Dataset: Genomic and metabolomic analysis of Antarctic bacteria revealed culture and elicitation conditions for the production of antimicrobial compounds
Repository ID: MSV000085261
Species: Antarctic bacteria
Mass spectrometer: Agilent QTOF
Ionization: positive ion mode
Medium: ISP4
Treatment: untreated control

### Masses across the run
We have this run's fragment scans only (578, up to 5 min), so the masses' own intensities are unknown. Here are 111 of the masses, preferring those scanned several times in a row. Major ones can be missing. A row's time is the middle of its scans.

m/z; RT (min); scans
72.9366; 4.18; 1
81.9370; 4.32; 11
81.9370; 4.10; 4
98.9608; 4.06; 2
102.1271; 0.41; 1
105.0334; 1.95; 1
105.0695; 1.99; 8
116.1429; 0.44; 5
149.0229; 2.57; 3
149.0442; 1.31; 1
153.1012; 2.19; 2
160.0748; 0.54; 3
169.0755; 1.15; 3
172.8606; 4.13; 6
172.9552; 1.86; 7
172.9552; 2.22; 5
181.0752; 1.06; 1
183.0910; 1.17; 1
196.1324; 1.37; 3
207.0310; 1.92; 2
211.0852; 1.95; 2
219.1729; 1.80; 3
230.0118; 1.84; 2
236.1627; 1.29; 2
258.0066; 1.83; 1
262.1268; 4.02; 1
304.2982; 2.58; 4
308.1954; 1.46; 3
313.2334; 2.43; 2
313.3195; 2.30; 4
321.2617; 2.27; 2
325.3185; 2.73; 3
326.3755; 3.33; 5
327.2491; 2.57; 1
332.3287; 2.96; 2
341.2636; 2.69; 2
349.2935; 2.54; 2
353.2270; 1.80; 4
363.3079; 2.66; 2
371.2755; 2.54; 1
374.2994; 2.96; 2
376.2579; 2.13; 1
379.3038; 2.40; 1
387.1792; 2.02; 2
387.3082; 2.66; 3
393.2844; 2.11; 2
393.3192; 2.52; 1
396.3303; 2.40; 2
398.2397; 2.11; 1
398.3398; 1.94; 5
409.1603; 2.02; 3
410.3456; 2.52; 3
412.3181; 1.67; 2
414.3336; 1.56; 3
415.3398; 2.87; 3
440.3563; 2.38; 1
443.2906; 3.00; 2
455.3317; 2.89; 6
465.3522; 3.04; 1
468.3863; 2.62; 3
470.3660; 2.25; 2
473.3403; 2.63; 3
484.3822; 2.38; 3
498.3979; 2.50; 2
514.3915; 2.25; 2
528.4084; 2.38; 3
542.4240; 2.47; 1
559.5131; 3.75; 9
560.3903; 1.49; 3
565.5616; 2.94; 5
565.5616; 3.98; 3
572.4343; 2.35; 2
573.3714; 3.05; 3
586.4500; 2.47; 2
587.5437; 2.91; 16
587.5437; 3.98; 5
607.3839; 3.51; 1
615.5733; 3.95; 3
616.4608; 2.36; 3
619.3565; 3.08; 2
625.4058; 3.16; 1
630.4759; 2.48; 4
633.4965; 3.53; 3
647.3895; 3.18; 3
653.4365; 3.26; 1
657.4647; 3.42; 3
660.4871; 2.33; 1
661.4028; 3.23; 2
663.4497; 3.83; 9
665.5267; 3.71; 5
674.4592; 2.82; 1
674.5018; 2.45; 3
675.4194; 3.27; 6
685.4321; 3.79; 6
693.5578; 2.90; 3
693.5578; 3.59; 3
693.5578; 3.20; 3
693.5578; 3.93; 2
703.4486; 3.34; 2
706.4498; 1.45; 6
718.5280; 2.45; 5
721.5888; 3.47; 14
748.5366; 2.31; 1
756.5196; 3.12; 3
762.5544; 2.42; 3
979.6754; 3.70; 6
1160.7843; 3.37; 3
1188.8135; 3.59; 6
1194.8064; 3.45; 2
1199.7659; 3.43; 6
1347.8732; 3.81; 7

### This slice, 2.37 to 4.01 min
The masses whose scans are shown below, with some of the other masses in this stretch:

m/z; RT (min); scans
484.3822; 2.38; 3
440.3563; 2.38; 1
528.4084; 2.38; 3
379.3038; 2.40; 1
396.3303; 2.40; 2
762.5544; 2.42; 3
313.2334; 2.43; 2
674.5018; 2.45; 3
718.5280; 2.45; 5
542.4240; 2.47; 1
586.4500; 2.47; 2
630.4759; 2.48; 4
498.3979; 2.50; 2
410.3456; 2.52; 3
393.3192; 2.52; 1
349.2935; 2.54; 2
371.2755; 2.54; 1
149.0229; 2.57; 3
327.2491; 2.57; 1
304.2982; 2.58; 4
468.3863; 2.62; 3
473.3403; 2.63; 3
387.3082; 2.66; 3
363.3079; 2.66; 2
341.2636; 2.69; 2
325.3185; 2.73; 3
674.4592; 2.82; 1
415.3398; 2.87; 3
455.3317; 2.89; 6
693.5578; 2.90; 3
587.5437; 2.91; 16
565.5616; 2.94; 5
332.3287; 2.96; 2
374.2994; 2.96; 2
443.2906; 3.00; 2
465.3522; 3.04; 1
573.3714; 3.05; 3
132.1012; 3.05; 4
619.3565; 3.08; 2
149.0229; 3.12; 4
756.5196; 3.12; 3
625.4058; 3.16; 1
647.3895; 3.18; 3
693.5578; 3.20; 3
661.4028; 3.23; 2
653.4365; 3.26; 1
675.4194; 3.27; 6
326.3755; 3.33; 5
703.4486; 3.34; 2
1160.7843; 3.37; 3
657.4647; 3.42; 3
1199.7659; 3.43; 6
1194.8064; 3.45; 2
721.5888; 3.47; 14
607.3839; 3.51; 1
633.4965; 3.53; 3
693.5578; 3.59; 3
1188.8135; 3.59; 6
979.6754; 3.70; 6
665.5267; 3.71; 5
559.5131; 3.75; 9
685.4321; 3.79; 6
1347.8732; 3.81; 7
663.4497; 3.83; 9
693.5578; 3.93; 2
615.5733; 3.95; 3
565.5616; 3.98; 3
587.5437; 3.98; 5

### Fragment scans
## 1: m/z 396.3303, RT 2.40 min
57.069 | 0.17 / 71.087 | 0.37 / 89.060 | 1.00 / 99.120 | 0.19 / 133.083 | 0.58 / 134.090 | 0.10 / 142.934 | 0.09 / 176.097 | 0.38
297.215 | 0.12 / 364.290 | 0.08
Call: Composition C20H46NO6+; not identified further. A better scan would help confirm this. Some main peaks are unassigned, so the spectrum may be mixed.

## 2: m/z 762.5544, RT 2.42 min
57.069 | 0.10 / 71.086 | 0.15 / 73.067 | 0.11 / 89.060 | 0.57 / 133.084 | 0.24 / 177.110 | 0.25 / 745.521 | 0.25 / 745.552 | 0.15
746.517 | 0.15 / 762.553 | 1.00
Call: Ion formula probably C37H80NO14+.
Annotated peaks: 57.069 C4H9+; 71.086 C5H11+; 89.060 C4H9O2+; 177.110 C8H17O4+; 745.521 C37H77O14+ loss of NH3; 746.517 C36H76NO14+ loss of CH4; 762.553 C37H80NO14+ precursor

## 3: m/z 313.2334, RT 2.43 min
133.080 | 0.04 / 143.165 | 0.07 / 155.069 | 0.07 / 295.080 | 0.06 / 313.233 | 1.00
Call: Composition C16H34NaO4+; not identified further. This ion alone may not settle the call.

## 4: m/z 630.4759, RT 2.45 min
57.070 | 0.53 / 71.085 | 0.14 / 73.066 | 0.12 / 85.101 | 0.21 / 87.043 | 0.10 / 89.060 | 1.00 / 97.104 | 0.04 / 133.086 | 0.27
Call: Tentatively CCCCCCCCCCCOCCOCCOCCOCCOCCOCCOCCOCCOCCOCCO or a related isomer (C31H64O11, [M+NH4]+). Class: Organooxygen compounds.
Annotated peaks: 57.070 C4H9+; 71.085 C5H11+; 73.066 C4H9O+; 85.101 C6H13+; 87.043 C4H7O2+; 89.060 C4H9O2+; 133.086 C6H13O3+

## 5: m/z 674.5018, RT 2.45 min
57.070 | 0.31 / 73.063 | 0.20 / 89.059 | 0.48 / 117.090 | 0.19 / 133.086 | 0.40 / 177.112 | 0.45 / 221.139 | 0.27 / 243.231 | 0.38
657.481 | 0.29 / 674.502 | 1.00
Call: Ion C33H72NO12+, likely [M+NH4]+ of C33H68O12; structure open.
Ranked candidates for C33H68O12 [M+NH4]+: CCCCCCCCCCCOCCOCCOCCOCCOCCOCCOCCOCCOCCOCCOCCO: 0.48; CCCCCCCOCCOCCOCCOCCOCCOCCOCCOCCOCCOCCOCCOCCCC: 0.11; something else: 0.41
Annotated peaks: 57.070 C4H9+; 73.063 C4H9O+; 89.059 C4H9O2+; 117.090 C6H13O2+; 133.086 C6H13O3+; 177.112 C8H17O4+; 221.139 C10H21O5+; 243.231 C15H31O2+; 657.481 C33H69O12+ loss of NH3; 674.502 C33H72NO12+ precursor

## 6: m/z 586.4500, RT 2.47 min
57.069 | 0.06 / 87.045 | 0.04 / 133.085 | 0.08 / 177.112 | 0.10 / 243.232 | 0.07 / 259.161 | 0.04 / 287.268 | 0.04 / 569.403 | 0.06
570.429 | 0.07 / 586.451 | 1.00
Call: Ion C29H64NO10+, likely [M+NH4]+ of C29H60O10; structure open.

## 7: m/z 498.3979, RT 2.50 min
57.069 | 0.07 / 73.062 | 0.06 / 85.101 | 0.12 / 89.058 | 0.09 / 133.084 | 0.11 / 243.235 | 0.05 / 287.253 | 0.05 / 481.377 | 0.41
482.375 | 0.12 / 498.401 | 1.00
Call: Ion formula probably C25H56NO8+. A better scan would help confirm this.

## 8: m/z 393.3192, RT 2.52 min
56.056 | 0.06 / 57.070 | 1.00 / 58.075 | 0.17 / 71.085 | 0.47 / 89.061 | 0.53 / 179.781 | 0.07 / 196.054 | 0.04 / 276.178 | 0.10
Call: Tentatively 2-[2-[2-[2-(2-undecoxyethoxy)ethoxy]ethoxy]ethoxy]ethanol, CCCCCCCCCCCOCCOCCOCCOCCOCCO or a related isomer (C21H44O6, [M+H]+). Class: Organooxygen compounds.
Annotated peaks: 57.070 C4H9+; 71.085 C5H11+

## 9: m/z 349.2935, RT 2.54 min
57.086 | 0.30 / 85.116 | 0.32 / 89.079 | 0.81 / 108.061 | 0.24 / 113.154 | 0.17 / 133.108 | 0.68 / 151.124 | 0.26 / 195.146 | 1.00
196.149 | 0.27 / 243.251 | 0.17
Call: Composition C19H41O5+; not identified further. A better scan would help confirm this. Some main peaks are unassigned, so the spectrum may be mixed.

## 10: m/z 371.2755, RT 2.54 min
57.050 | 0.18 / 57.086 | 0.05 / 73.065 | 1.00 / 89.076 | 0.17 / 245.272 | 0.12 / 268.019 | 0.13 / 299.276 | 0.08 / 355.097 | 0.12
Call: Ion formula probably C19H40NaO5+. This ion alone may not settle the call.
Annotated peaks: 73.065 C4H9O+

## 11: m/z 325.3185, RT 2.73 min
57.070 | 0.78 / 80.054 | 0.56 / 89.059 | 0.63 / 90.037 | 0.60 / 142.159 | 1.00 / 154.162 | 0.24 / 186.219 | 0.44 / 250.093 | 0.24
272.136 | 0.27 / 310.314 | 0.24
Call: Low-mass fragments fit 142.159 C9H20N+, 89.059 C4H9O2+, 57.070 C4H9+. No confident formula. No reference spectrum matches.

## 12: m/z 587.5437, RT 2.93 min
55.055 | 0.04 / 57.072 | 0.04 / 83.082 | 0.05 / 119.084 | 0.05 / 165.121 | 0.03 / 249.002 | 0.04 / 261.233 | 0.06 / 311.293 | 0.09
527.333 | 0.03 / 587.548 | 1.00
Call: Composition C36H72N2NaO2+; not identified further. This ion alone may not settle the call.

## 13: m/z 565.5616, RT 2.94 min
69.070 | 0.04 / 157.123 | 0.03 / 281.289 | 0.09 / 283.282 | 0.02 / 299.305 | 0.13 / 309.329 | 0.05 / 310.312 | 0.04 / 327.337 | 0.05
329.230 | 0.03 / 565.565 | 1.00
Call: Ion formula probably C36H73N2O2+.

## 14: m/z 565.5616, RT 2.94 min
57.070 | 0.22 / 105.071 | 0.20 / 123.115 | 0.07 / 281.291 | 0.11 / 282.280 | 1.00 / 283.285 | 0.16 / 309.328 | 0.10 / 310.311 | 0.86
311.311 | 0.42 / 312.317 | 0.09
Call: Tentatively N-[2-(hexadecanoylamino)ethyl]octadecanamide, CCCCCCCCCCCCCCCCCC(=O)NCCNC(=O)CCCCCCCCCCCCCCC or a related isomer (C36H72N2O2, [M+H]+).
Annotated peaks: 57.070 C4H9+; 105.071 C8H9+; 123.115 C9H15+; 282.280 C18H36NO+; 309.328 C20H41N2+; 310.311 C20H40NO+

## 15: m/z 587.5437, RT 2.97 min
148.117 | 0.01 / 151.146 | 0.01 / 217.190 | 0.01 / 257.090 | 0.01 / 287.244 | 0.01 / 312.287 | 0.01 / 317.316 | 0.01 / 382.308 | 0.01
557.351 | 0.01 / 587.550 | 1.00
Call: Appears at about the same time as scan 14, and the two masses fit one molecule, C36H72N2O2, as [M+H]+ there and [M+Na]+ here. So this ion is probably C36H72N2NaO2+.

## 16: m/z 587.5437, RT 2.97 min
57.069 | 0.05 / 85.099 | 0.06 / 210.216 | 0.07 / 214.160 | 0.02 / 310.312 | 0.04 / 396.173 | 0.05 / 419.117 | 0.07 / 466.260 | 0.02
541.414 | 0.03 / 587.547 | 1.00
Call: Elutes with scan 14, and together they fit one molecule, C36H72N2O2, as [M+H]+ there and [M+Na]+ here. That would make the ion C36H72N2NaO2+.

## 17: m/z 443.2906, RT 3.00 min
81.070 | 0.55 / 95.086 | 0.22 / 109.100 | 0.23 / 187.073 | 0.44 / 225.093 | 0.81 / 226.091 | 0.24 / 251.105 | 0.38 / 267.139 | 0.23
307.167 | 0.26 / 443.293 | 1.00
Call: Ion formula probably C31H39O2+.

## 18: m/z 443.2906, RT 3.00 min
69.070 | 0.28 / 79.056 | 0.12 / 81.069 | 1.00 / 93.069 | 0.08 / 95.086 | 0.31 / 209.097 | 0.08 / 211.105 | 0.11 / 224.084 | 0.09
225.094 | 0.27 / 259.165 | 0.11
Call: Ion formula probably C31H39O2+. Class: Prenol lipids.
Ranked candidates for C31H40O3 [M+H-H2O]+: CC(=O)c1ccc(C#CC2(O)CCC3(C)C(CCC4C3CCC3(C)C(C(C)=O)CCC43)C2)cc1: 0.14; 2,3-epoxymenatetrenone, CC(C)=CCCC(C)=CCCC(C)=CCCC(C)=CCC12OC1(C)C(=O)c1ccccc1C2=O: 0.09; something else: 0.77
Annotated peaks: 69.070 C5H9+; 81.069 C6H9+; 93.069 C7H9+; 95.086 C7H11+; 209.097 C15H13O+

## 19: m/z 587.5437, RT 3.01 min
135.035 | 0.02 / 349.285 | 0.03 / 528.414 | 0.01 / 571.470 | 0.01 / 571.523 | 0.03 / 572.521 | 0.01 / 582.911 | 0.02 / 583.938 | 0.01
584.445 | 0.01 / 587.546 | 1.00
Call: Comes out with scan 14, and the two masses fit one molecule, C36H72N2O2, as [M+H]+ there and [M+Na]+ here. That would make the ion C36H72N2NaO2+.

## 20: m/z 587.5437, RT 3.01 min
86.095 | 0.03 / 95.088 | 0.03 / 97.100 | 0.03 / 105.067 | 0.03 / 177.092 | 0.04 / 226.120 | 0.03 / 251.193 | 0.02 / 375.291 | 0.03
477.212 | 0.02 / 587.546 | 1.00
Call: Comes out with scan 14, and the two masses fit one molecule, C36H72N2O2, as [M+H]+ there and [M+Na]+ here. That would make the ion C36H72N2NaO2+.

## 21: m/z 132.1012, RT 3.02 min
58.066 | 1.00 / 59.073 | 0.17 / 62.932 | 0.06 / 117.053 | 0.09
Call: Composition C6H14NO2+; not identified further. A better scan would help confirm this.
Ranked candidates: Alanine betaine, CC(C(=O)[O-])[N+](C)(C)C as [M+H]+: 0.26; (2-methoxy-2-oxoethyl)-trimethylazanium, COC(=O)C[N+](C)(C)C as [M]+: 0.05; Beta-alanine betaine, C[N+](C)(C)CCC(=O)[O-] as [M+H]+: 0.04; (3-hydroxy-2-oxopropyl)-trimethylazanium, C[N+](C)(C)CC(=O)CO as [M]+: 0.03; something else: 0.62
Annotated peaks: 58.066 C3H8N+ loss of C3H6O2

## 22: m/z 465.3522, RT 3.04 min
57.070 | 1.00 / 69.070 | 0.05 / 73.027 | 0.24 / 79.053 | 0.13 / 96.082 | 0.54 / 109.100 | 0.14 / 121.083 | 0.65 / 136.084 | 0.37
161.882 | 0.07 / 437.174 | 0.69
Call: Low-mass fragments fit 96.082 C6H10N+, 73.027 C3H5O2+, 69.070 C5H9+, 57.070 C4H9+. No confident formula. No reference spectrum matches.

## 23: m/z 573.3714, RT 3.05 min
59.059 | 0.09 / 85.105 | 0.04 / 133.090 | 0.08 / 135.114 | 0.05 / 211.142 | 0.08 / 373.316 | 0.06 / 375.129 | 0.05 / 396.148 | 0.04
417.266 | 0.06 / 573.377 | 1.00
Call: Low-mass fragments fit 59.059 C2H7N2+. No confident formula. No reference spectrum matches.

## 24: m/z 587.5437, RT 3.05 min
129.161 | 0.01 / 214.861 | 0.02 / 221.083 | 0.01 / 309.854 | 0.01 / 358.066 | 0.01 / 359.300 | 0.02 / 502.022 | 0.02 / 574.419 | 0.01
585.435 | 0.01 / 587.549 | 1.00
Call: Appears at about the same time as scan 14, and the two masses fit one molecule, C36H72N2O2, as [M+H]+ there and [M+Na]+ here. That would make the ion C36H72N2NaO2+.

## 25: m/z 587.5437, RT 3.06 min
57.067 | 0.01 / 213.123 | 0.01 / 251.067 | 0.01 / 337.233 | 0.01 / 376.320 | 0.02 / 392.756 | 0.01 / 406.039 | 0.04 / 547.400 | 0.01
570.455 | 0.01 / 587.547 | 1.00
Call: Appears at about the same time as scan 14, and together they fit one molecule, C36H72N2O2, as [M+H]+ there and [M+Na]+ here. So this ion is probably C36H72N2NaO2+.

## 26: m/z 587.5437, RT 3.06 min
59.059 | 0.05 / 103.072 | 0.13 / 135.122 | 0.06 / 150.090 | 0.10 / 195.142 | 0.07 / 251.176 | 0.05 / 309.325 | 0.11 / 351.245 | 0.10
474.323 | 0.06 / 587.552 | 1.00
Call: Elutes with scan 14, and together they fit one molecule, C36H72N2O2, as [M+H]+ there and [M+Na]+ here. So this ion is probably C36H72N2NaO2+.

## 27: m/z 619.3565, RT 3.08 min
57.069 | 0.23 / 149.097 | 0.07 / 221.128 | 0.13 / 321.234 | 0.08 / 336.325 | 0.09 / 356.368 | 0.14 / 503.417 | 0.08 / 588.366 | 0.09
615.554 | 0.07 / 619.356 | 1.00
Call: Low-mass fragments fit 57.069 C4H9+. No confident formula. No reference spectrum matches.

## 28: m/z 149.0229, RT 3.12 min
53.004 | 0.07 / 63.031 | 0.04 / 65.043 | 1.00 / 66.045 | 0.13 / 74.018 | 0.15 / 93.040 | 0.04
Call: Composition C8H5O3+; not identified further. A better scan would help confirm this. Some main peaks are unassigned, so the spectrum may be mixed.

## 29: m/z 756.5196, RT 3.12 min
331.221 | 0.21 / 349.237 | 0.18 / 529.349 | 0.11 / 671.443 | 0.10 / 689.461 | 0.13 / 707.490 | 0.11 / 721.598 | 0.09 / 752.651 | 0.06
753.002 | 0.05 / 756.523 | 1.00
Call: Ion formula probably C41H75NO9P+. A better scan would help confirm this.
Annotated peaks: 349.237 C21H33O4+; 529.349 C25H54O9P+; 671.443 C40H64O6P+; 756.523 C41H75NO9P+ precursor

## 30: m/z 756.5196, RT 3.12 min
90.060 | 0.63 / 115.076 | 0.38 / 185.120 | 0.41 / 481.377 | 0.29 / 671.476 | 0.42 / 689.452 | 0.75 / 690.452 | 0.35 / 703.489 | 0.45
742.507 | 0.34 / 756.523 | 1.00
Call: Ion formula probably C41H75NO9P+. A better scan would help confirm this.
Annotated peaks: 115.076 C6H11O2+; 481.377 C29H54O3P+; 689.452 C40H66O7P+; 690.452 C39H65NO7P+; 703.489 C38H72O9P+ loss of C3H3N; 742.507 C40H73NO9P+ loss of CH2; 756.523 C41H75NO9P+ precursor

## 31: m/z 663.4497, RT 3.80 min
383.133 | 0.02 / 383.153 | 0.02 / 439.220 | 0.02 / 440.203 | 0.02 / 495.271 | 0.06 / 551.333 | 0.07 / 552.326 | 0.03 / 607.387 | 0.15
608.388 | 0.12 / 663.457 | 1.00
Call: Composition C42H64O4P+; not identified further. A better scan would help confirm this.

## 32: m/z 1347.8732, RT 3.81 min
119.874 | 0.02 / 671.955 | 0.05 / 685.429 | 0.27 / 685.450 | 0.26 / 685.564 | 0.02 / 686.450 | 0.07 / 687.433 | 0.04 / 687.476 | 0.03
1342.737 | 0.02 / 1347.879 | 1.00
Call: Composition C84H126NaO8P2+; not identified further. This ion alone may not settle the call.

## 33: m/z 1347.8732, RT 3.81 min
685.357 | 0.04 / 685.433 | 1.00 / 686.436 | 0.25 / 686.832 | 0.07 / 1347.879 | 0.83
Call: Composition C84H126NaO8P2+; not identified further. This ion alone may not settle the call. Some main peaks are unassigned, so the spectrum may be mixed.

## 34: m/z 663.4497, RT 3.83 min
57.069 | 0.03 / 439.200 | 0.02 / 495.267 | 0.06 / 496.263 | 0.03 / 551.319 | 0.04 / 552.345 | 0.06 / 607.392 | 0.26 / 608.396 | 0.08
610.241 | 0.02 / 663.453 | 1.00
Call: Ion C42H64O4P+, likely [M+H]+ of C42H63O4P; structure open. A better scan would help confirm this.
Ranked candidates for C42H63O4P [M+H]+: Tris(2,4-di-tert-butylphenyl)phosphate, CC(C)(C)c1ccc(OP(=O)(Oc2ccc(C(C)(C)C)cc2C(C)(C)C)Oc2ccc(C(C)(C)C)cc2C(C)(C)C)c(C(C)(C)C)c1: 0.15; tris(2,6-ditert-butylphenyl) phosphate, CC(C)(C)c1cccc(C(C)(C)C)c1OP(=O)(Oc1c(C(C)(C)C)cccc1C(C)(C)C)Oc1c(C(C)(C)C)cccc1C(C)(C)C: 0.13; tris(2,5-ditert-butylphenyl) phosphate, CC(C)(C)c1ccc(C(C)(C)C)c(OP(=O)(Oc2cc(C(C)(C)C)ccc2C(C)(C)C)Oc2cc(C(C)(C)C)ccc2C(C)(C)C)c1: 0.03; something else: 0.69
Annotated peaks: 57.069 C4H9+; 439.200 C26H32O4P+; 495.267 C30H40O4P+; 607.392 C38H56O4P+ loss of C4H8; 663.453 C42H64O4P+ precursor

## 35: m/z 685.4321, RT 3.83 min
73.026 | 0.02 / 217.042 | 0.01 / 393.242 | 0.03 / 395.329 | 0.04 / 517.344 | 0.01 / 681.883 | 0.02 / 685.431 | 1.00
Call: Appears at about the same time as scan 34, and together they fit one molecule, C42H63O4P, as [M+H]+ there and [M+Na]+ here. So this ion is probably C42H63NaO4P+.

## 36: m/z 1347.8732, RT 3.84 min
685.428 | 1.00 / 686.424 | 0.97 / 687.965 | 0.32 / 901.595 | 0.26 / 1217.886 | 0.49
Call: Appears at about the same time as scan 34, and the two masses fit one molecule, C42H63O4P, as [M+H]+ there and [2M+Na]+ here. The ion is then C84H126NaO8P2+.

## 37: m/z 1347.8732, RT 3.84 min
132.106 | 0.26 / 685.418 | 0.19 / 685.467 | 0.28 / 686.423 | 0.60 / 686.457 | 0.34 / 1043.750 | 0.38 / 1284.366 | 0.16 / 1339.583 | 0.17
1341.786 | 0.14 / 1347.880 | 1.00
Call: Elutes with scan 34, and the two masses fit one molecule, C42H63O4P, as [M+H]+ there and [2M+Na]+ here. That would make the ion C84H126NaO8P2+.

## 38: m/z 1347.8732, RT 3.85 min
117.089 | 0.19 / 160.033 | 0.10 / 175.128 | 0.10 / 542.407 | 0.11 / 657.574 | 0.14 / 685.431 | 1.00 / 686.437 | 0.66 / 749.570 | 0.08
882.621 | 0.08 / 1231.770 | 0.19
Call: Appears at about the same time as scan 34, and together they fit one molecule, C42H63O4P, as [M+H]+ there and [2M+Na]+ here. That would make the ion C84H126NaO8P2+.

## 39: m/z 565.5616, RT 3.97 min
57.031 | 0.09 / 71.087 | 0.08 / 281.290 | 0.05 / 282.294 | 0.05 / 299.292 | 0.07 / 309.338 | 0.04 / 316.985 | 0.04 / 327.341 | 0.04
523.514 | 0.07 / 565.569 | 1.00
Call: Composition C36H73N2O2+; not identified further. A better scan would help confirm this.

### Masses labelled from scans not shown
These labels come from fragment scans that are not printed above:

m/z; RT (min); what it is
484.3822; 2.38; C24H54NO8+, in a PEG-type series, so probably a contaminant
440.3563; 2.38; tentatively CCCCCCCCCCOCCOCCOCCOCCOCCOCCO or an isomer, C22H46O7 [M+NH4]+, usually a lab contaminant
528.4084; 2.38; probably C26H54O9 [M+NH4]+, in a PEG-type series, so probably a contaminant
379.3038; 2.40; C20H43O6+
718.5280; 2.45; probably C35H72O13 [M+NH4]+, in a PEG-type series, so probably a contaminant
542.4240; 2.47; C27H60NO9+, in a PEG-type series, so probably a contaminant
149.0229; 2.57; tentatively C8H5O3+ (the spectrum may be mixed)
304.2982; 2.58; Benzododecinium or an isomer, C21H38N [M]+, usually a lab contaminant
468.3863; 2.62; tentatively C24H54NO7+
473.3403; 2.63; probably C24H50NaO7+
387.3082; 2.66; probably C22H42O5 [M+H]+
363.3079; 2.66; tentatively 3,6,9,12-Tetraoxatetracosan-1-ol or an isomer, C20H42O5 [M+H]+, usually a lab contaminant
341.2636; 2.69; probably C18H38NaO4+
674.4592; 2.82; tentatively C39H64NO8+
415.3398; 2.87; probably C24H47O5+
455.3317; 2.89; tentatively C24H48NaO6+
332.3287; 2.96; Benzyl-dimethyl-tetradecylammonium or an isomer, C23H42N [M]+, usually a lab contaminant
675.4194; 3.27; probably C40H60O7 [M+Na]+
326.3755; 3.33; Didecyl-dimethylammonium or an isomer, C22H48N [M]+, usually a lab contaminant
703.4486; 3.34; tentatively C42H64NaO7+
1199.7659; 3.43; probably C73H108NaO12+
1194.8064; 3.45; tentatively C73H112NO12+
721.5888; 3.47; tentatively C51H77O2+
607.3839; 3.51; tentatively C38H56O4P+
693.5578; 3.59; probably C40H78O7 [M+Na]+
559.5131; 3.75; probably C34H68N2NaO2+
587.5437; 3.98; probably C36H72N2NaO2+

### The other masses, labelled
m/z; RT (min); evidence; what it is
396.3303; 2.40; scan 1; probably C20H46NO6+ (the spectrum may be mixed), in a PEG-type series, so probably a contaminant
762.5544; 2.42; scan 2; tentatively C37H80NO14+, in a PEG-type series, so probably a contaminant
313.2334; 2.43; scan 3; probably C16H34NaO4+
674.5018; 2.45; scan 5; probably C33H68O12 [M+NH4]+, in a PEG-type series, so probably a contaminant
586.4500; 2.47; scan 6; probably C29H60O10 [M+NH4]+, in a PEG-type series, so probably a contaminant
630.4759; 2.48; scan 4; tentatively CCCCCCCCCCCOCCOCCOCCOCCOCCOCCOCCOCCOCCOCCO or an isomer, C31H64O11 [M+NH4]+, usually a lab contaminant
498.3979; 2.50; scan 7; tentatively C25H56NO8+, in a PEG-type series, so probably a contaminant
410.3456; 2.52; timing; probably [M+NH4]+ of the molecule that gives 393.3192 (C21H44O6), usually a lab contaminant
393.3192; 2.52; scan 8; tentatively 2-[2-[2-[2-(2-undecoxyethoxy)ethoxy]ethoxy]ethoxy]ethanol or an isomer, C21H44O6 [M+H]+, usually a lab contaminant
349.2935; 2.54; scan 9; probably C19H41O5+ (the spectrum may be mixed)
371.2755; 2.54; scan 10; tentatively C19H40NaO5+
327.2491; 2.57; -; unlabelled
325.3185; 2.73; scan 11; unlabelled
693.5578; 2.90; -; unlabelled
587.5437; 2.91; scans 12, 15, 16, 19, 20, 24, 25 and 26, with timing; probably [M+Na]+ of the molecule that gives 565.5616 (tentatively N-[2-(hexadecanoylamino)ethyl]octadecanamide or an isomer), usually a lab contaminant
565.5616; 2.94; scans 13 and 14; tentatively N-[2-(hexadecanoylamino)ethyl]octadecanamide or an isomer, C36H72N2O2 [M+H]+, usually a lab contaminant
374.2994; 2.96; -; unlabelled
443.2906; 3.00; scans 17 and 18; tentatively C31H39O2+
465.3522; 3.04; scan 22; unlabelled
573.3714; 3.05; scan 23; unlabelled
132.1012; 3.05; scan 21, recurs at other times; probably C6H14NO2+ (perhaps background, or a peak's tail)
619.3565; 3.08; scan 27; unlabelled
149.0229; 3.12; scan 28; probably C8H5O3+ (the spectrum may be mixed)
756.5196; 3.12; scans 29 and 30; tentatively C41H75NO9P+
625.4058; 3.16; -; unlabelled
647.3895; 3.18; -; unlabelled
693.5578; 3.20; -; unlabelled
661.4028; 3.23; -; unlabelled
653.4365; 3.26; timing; probably [M+H]+ of the molecule that gives 675.4194 (C40H60O7)
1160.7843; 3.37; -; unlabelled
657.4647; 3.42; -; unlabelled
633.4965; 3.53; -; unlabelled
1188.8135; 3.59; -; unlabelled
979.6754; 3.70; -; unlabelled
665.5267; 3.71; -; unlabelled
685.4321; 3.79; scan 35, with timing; probably [M+Na]+ of the molecule that gives 663.4497 (C42H63O4P)
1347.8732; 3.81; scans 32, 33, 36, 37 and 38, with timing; probably [2M+Na]+ of the molecule that gives 663.4497 (C42H63O4P)
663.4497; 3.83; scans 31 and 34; probably C42H63O4P [M+H]+
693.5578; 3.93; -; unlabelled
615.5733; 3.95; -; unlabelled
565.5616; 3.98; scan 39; probably C36H73N2O2+

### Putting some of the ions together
- At 2.52 min, 2 masses probably come from one molecule, tentatively 2-[2-[2-[2-(2-undecoxyethoxy)ethoxy]ethoxy]ethoxy]ethanol or an isomer (C21H44O6), usually a lab contaminant: 393.3192 [M+H]+ and 410.3456 [M+NH4]+.
- At 2.94 min, 2 masses probably come from one molecule, tentatively N-[2-(hexadecanoylamino)ethyl]octadecanamide or an isomer (C36H72N2O2), usually a lab contaminant: 565.5616 [M+H]+ and 587.5437 [M+Na]+.
- At 3.27 min, 2 masses probably come from one molecule, C40H60O7: 675.4194 [M+Na]+ and 653.4365 [M+H]+.
- At 3.83 min, 3 masses probably come from one molecule, C42H63O4P: 663.4497 [M+H]+, 685.4321 [M+Na]+ and 1347.8732 [2M+Na]+.